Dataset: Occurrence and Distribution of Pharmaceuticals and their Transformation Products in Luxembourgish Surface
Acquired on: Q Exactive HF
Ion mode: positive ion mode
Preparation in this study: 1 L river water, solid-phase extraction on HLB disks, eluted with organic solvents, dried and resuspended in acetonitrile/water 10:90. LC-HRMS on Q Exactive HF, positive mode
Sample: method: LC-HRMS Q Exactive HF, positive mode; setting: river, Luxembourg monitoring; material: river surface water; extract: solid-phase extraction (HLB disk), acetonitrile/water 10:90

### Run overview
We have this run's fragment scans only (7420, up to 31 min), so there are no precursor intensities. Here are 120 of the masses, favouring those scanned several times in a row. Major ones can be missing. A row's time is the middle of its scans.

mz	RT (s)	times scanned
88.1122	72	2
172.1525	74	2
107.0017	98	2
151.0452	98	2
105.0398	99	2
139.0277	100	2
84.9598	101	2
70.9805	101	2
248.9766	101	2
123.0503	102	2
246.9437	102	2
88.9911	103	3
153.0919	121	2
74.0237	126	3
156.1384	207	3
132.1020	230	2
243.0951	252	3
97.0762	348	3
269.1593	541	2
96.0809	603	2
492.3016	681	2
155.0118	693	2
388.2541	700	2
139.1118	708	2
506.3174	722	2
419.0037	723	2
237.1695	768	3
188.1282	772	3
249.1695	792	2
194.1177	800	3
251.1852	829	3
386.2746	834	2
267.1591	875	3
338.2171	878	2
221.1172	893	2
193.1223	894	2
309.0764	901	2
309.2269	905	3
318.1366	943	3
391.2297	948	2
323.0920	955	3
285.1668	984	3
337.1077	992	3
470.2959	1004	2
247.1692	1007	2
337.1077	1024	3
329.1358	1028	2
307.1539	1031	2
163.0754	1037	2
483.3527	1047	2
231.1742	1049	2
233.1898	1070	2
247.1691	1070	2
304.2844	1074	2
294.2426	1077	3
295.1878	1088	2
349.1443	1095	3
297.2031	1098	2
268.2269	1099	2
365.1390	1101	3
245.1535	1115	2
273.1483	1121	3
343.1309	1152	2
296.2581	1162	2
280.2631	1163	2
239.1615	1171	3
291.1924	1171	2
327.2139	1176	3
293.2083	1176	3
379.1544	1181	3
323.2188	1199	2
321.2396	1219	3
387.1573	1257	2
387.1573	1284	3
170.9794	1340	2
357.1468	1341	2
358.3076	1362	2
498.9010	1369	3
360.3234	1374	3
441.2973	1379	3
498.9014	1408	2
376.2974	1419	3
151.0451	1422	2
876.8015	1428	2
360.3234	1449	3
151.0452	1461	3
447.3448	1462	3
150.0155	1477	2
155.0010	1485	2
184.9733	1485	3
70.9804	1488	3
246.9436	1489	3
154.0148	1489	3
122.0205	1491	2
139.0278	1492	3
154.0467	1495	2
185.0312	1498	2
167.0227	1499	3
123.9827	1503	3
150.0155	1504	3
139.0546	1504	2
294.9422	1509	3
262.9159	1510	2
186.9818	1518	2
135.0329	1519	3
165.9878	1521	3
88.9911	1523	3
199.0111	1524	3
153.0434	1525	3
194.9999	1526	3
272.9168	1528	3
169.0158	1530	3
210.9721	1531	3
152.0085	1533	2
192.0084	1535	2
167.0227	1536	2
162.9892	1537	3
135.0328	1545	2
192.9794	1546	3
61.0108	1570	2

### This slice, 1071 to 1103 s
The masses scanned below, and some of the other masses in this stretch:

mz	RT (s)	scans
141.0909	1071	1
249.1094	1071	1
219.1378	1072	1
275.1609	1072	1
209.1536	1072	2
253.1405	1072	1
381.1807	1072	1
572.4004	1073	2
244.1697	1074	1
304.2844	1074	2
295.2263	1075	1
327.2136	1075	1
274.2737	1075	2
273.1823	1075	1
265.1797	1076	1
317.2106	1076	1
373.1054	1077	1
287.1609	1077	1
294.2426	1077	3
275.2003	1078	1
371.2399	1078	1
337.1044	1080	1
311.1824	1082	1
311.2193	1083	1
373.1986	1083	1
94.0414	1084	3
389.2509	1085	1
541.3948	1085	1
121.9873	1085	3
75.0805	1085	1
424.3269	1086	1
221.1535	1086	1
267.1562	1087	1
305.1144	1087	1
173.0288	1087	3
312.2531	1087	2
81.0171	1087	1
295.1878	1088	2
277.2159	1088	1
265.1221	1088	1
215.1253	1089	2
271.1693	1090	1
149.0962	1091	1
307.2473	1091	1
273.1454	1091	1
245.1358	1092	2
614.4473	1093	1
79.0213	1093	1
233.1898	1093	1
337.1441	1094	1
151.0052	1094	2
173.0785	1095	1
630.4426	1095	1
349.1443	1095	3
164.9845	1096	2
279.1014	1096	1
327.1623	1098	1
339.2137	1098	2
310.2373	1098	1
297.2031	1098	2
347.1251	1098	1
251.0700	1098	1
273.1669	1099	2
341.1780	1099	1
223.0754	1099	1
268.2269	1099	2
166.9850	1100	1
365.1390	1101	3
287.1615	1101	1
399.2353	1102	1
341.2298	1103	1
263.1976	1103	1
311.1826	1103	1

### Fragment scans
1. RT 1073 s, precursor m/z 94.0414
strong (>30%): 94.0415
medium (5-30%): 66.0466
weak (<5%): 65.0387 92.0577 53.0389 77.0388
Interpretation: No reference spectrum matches. No confident formula. Mass differences fit CO to 66.0466. Low-mass fragments fit 65.0387 C5H5+, 53.0389 C4H5+.

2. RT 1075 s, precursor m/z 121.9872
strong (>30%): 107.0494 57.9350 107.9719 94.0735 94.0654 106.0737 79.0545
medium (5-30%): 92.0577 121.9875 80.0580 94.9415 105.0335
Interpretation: Reads as inorganic or metal-containing ion. A better scan would help confirm this.

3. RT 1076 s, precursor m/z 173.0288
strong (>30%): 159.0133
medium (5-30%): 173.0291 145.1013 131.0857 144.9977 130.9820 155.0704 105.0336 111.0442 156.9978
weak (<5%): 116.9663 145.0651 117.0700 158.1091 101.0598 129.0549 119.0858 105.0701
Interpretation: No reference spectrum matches. No confident formula. Mass differences fit C2H4 to 144.9977. Low-mass fragments fit 111.0442 C6H7O2+.

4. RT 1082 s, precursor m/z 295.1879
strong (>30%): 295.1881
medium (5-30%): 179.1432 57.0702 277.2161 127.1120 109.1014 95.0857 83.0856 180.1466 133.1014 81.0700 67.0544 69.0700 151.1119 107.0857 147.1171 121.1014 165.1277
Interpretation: Tentative composition C15H28NaO4+. This ion alone may not settle the call.
Peak assignments: 57.0702: C4H9+; 67.0544: C5H7+; 69.0700: C5H9+; 81.0700: C6H9+; 83.0856: C6H11+; 95.0857: C7H11+; 107.0857: C8H11+; 109.1014: C8H13+; 121.1014: C9H13+; 127.1120: C8H15O+; 133.1014: C10H13+; 147.1171: C11H15+; 151.1119: C10H15O+; 165.1277: C11H17O+; 179.1432: C12H19O+; 295.1881: C15H28NaO4+ precursor

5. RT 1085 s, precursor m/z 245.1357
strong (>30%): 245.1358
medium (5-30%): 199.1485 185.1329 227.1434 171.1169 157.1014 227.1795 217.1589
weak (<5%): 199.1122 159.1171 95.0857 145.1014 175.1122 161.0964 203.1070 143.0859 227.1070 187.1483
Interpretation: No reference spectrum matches. No confident formula. Low-mass fragments fit 171.1169 C13H15+, 159.1171 C12H15+, 157.1014 C12H13+, 145.1014 C11H13+, 143.0859 C11H11+, 95.0857 C7H11+.

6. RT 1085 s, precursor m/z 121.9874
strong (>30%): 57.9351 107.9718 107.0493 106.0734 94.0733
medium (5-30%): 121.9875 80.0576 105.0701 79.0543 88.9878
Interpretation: Reads as inorganic or metal-containing ion. A better scan would help confirm this.

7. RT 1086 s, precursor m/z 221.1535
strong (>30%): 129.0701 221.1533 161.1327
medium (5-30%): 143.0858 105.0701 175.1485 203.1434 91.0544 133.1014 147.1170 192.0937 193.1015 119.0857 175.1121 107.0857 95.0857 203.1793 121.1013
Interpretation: Ion formula C14H21O2+; adduct and structure open.
Peak assignments: 91.0544: C7H7+; 95.0857: C7H11+; 105.0701: C8H9+; 107.0857: C8H11+; 119.0857: C9H11+; 121.1013: C9H13+; 133.1014: C10H13+ (loss of C4H8O2); 143.0858: C11H11+; 147.1170: C11H15+ (loss of C3H6O2); 161.1327: C12H17+ (loss of C2H4O2); 175.1121: C12H15O+ (loss of C2H6O); 175.1485: C13H19+ (loss of CH2O2); 203.1434: C14H19O+ (loss of H2O); 221.1533: C14H21O2+ precursor

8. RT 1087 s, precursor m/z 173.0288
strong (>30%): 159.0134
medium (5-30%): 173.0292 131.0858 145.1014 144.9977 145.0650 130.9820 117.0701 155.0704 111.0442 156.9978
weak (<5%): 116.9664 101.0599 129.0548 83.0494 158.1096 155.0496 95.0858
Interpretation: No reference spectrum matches. No confident formula. Mass differences fit C2H4 to 144.9977. Low-mass fragments fit 111.0442 C6H7O2+.

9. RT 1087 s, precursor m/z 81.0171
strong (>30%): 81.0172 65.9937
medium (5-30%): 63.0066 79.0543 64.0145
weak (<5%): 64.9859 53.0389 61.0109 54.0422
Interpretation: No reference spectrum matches. No confident formula. Mass differences fit H2O to 63.0066.

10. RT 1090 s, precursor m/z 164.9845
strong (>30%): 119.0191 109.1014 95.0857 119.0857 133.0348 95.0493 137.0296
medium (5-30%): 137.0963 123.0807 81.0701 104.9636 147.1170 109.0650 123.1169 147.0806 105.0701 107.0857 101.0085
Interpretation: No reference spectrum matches. No confident formula. Mass differences fit C2H4O2 to 104.9636.

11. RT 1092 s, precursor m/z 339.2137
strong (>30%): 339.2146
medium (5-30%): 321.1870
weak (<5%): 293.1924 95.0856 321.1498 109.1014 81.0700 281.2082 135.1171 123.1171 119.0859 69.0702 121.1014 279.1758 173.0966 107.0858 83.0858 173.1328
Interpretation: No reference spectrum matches. No confident formula. Low-mass fragments fit 173.1328 C13H17+, 135.1171 C10H15+, 123.1171 C9H15+, 121.1014 C9H13+, 119.0859 C9H11+, 109.1014 C8H13+, 107.0858 C8H11+, 95.0856 C7H11+, 83.0858 C6H11+, 81.0700 C6H9+, 69.0702 C5H9+.

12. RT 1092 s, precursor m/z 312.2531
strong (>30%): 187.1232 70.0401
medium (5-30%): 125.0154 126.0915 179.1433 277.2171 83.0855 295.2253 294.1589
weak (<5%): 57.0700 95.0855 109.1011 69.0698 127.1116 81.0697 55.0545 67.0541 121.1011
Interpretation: Tentative composition C18H34NO3+.

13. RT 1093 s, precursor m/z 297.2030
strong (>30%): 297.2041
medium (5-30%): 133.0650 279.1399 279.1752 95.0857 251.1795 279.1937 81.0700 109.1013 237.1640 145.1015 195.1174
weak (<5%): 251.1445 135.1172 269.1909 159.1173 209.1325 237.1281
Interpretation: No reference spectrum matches. No confident formula. Mass differences fit H2O to 279.1937. Low-mass fragments fit 95.0857 C7H11+, 81.0700 C6H9+.

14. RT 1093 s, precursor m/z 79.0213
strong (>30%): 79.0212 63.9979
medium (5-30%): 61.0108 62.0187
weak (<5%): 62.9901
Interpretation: Dimethyl sulfoxide, C[S+](C)[O-]; C2H6OS, [M+H]+. No standard was run.
Peak assignments: 61.0108: C2H5S+ (loss of H2O); 79.0212: C2H7OS+ precursor
Structure candidates for C2H6OS [M+H]+, most likely first: Dimethyl sulfoxide, C[S+](C)[O-]: 0.90; none of these: 0.10

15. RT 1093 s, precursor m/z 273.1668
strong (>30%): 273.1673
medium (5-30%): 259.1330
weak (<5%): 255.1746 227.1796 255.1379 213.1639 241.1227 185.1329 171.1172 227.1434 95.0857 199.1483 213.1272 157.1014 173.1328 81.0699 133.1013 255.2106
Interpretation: Tentative composition C18H23O2+. What was isolated is the M+2 isotope of that ion.

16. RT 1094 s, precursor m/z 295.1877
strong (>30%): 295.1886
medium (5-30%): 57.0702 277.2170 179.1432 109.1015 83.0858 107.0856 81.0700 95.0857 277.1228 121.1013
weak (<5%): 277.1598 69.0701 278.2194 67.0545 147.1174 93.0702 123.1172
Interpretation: Tentative composition C15H28NaO4+. This ion alone may not settle the call.
Peak assignments: 57.0702: C4H9+; 67.0545: C5H7+; 69.0701: C5H9+; 81.0700: C6H9+; 83.0858: C6H11+; 93.0702: C7H9+; 95.0857: C7H11+; 107.0856: C8H11+; 109.1015: C8H13+; 121.1013: C9H13+; 123.1172: C9H15+; 147.1174: C11H15+; 179.1432: C12H19O+; 295.1886: C15H28NaO4+ precursor

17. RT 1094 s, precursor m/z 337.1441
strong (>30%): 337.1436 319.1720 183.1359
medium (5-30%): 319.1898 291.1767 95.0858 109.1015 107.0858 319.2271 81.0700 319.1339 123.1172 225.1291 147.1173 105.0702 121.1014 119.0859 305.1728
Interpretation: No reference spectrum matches. No confident formula. Mass differences fit H2O to 319.1339. Low-mass fragments fit 147.1173 C11H15+, 123.1172 C9H15+, 121.1014 C9H13+, 119.0859 C9H11+, 109.1015 C8H13+, 107.0858 C8H11+, 105.0702 C8H9+, 95.0858 C7H11+, 81.0700 C6H9+.

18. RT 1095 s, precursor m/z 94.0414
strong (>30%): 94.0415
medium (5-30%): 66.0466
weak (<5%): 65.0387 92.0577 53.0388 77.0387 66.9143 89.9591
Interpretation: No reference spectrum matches. No confident formula. Mass differences fit CO to 66.0466. Low-mass fragments fit 65.0387 C5H5+, 53.0388 C4H5+.

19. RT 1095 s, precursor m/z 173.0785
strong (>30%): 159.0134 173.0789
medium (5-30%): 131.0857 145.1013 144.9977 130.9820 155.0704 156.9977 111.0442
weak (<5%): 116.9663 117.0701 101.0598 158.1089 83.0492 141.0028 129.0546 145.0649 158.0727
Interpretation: Tentative composition C6H14NaO4+. This ion alone may not settle the call.

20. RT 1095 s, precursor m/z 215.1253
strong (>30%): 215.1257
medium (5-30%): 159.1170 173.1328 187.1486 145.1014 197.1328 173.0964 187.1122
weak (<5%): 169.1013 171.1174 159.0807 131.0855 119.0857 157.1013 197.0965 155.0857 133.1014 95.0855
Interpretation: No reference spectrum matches. No confident formula.

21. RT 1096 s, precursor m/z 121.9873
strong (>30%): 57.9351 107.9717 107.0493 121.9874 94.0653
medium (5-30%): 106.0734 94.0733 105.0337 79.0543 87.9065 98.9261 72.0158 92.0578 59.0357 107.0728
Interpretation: Reads as inorganic or metal-containing ion. A better scan would help confirm this.

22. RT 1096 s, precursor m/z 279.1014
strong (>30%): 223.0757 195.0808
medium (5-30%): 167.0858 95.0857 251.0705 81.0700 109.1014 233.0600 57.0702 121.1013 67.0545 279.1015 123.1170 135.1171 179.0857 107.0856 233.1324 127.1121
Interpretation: Tentative composition C18H15O3+. A better scan would help confirm this.
Peak assignments: 67.0545: C5H7+; 81.0700: C6H9+; 167.0858: C13H11+; 179.0857: C14H11+; 195.0808: C14H11O+ (loss of C4H4O2); 223.0757: C15H11O2+ (loss of C3H4O); 233.0600: C16H9O2+ (loss of C2H6O); 251.0705: C16H11O3+ (loss of C2H4); 279.1015: C18H15O3+ precursor

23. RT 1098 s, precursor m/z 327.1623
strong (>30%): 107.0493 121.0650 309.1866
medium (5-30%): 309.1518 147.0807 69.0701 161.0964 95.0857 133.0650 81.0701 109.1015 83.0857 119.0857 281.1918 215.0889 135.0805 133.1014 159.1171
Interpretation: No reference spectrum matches. No confident formula. Mass differences fit H2O to 309.1518. Low-mass fragments fit 159.1171 C12H15+, 135.0805 C9H11O+, 133.1014 C10H13+, 121.0650 C8H9O+, 119.0857 C9H11+, 109.1015 C8H13+, 107.0493 C7H7O+, 95.0857 C7H11+, 83.0857 C6H11+, 81.0701 C6H9+, 69.0701 C5H9+.

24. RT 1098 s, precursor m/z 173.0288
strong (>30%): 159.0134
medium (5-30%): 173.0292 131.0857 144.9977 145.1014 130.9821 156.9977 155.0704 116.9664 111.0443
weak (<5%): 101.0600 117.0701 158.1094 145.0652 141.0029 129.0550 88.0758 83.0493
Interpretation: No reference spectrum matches. No confident formula. Mass differences fit C2H4 to 144.9977, C3H6 to 130.9821. Low-mass fragments fit 111.0443 C6H7O2+.

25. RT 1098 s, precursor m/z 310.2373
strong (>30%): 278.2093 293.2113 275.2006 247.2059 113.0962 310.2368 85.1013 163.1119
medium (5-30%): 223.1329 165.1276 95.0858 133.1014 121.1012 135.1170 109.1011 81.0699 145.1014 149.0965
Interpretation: Tentative composition C18H32NO3+.
Peak assignments: 81.0699: C6H9+; 85.1013: C6H13+; 95.0858: C7H11+; 109.1011: C8H13+; 113.0962: C7H13O+; 121.1012: C9H13+; 133.1014: C10H13+; 135.1170: C10H15+; 145.1014: C11H13+; 149.0965: C10H13O+; 163.1119: C11H15O+; 165.1276: C11H17O+; 223.1329: C13H19O3+ (loss of C5H13N); 247.2059: C17H27O+ (loss of CH5NO2); 275.2006: C18H27O2+ (loss of H2O + NH3); 293.2113: C18H29O3+ (loss of NH3); 310.2368: C18H32NO3+ precursor

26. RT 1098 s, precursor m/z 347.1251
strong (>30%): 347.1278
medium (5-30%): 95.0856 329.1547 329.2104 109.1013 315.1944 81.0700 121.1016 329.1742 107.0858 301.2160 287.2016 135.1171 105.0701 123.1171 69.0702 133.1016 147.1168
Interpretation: Ion formula C20H20NaO4+; adduct and structure open. This ion alone may not settle the call.

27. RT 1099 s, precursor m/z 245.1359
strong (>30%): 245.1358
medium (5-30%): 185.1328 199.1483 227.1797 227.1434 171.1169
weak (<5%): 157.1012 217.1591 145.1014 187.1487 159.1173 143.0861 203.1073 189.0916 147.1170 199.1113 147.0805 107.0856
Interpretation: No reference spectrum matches. No confident formula. Low-mass fragments fit 171.1169 C13H15+, 159.1173 C12H15+, 157.1012 C12H13+, 147.1170 C11H15+, 145.1014 C11H13+, 143.0861 C11H11+, 107.0856 C8H11+.

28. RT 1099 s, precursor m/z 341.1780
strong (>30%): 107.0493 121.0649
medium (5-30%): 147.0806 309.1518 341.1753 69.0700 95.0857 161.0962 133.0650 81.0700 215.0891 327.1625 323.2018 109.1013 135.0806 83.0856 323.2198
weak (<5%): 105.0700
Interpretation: Tentative composition C18H29O4S+.
Peak assignments: 69.0700: C5H9+; 81.0700: C6H9+; 83.0856: C6H11+; 95.0857: C7H11+; 105.0700: C8H9+; 107.0493: C7H7O+; 109.1013: C8H13+; 121.0649: C8H9O+; 133.0650: C9H9O+; 135.0806: C9H11O+; 147.0806: C10H11O+; 161.0962: C11H13O+; 309.1518: C17H25O3S+ (loss of CH4O); 327.1625: C17H27O4S+ (loss of CH2); 341.1753: C18H29O4S+ precursor

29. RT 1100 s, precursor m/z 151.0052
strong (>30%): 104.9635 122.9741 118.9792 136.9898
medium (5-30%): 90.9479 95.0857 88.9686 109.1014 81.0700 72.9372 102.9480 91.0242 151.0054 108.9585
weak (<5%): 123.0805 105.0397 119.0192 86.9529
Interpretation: Reads as inorganic or metal-containing ion.

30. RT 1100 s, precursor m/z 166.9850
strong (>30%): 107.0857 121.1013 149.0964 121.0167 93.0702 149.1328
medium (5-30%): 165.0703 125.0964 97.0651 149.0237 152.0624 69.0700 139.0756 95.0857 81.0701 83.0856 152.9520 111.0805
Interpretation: Reads as inorganic or metal-containing ion. A better scan would help confirm this.

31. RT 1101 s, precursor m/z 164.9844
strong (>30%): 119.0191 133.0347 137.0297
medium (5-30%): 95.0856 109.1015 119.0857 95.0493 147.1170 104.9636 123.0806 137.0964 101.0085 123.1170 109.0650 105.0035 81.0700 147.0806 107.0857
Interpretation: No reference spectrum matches. No confident formula. Mass differences fit C2H4O2 to 104.9636.

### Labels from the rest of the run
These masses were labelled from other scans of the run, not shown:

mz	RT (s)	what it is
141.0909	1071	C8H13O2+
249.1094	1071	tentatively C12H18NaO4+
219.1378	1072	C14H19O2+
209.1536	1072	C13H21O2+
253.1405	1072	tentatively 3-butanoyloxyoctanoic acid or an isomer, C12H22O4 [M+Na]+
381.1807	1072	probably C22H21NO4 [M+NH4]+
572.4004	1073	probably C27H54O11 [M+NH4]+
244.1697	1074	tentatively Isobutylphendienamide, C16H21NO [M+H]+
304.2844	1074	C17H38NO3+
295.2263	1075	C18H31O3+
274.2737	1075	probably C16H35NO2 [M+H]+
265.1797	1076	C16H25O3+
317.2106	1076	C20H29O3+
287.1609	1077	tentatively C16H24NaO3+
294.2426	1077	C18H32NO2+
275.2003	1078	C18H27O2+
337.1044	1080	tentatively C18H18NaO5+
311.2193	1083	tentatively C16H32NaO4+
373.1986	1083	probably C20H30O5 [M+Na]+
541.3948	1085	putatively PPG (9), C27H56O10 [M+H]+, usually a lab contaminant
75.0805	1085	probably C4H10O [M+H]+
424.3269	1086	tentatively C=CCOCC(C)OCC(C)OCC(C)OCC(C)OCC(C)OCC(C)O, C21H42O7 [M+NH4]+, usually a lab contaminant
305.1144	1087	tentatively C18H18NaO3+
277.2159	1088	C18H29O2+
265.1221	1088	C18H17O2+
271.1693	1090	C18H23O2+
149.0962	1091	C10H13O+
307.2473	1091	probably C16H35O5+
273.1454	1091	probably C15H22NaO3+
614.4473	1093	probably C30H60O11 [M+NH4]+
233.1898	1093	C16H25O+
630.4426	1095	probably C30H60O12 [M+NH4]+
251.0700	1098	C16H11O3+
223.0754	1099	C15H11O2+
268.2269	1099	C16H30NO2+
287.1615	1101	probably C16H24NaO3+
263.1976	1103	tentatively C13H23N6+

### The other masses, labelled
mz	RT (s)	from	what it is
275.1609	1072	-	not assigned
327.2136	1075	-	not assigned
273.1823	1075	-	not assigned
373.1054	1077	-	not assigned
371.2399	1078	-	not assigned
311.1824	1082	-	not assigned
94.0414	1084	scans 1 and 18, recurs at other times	not assigned (perhaps background, or a peak's tail)
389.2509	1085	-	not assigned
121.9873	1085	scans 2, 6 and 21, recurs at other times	probably an inorganic or metal-containing ion (perhaps background, or a peak's tail)
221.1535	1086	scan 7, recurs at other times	C14H21O2+ (perhaps background, or a peak's tail)
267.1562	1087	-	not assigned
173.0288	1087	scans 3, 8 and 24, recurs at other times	not assigned (perhaps background, or a peak's tail)
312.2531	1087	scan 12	tentatively C18H34NO3+
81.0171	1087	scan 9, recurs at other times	not assigned (perhaps background, or a peak's tail)
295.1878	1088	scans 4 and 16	tentatively C15H28NaO4+
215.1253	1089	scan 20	not assigned
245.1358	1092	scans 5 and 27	not assigned
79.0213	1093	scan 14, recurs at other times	Dimethyl sulfoxide, C2H6OS [M+H]+, usually a lab contaminant (perhaps background, or a peak's tail)
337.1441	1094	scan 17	not assigned
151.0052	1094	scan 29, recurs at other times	probably an inorganic or metal-containing ion (perhaps background, or a peak's tail)
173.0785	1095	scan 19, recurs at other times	tentatively C6H14NaO4+ (perhaps background, or a peak's tail)
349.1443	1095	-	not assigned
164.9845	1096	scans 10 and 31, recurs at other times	not assigned (perhaps background, or a peak's tail)
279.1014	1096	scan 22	tentatively C18H15O3+
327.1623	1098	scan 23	not assigned
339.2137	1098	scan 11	not assigned
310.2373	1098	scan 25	tentatively C18H32NO3+
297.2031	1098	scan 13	not assigned
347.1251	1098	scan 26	probably C20H20NaO4+
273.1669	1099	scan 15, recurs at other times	perhaps an isotope peak of C18H23O2+ (perhaps background, or a peak's tail)
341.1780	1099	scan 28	tentatively C18H29O4S+
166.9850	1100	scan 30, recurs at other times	probably an inorganic or metal-containing ion (perhaps background, or a peak's tail)
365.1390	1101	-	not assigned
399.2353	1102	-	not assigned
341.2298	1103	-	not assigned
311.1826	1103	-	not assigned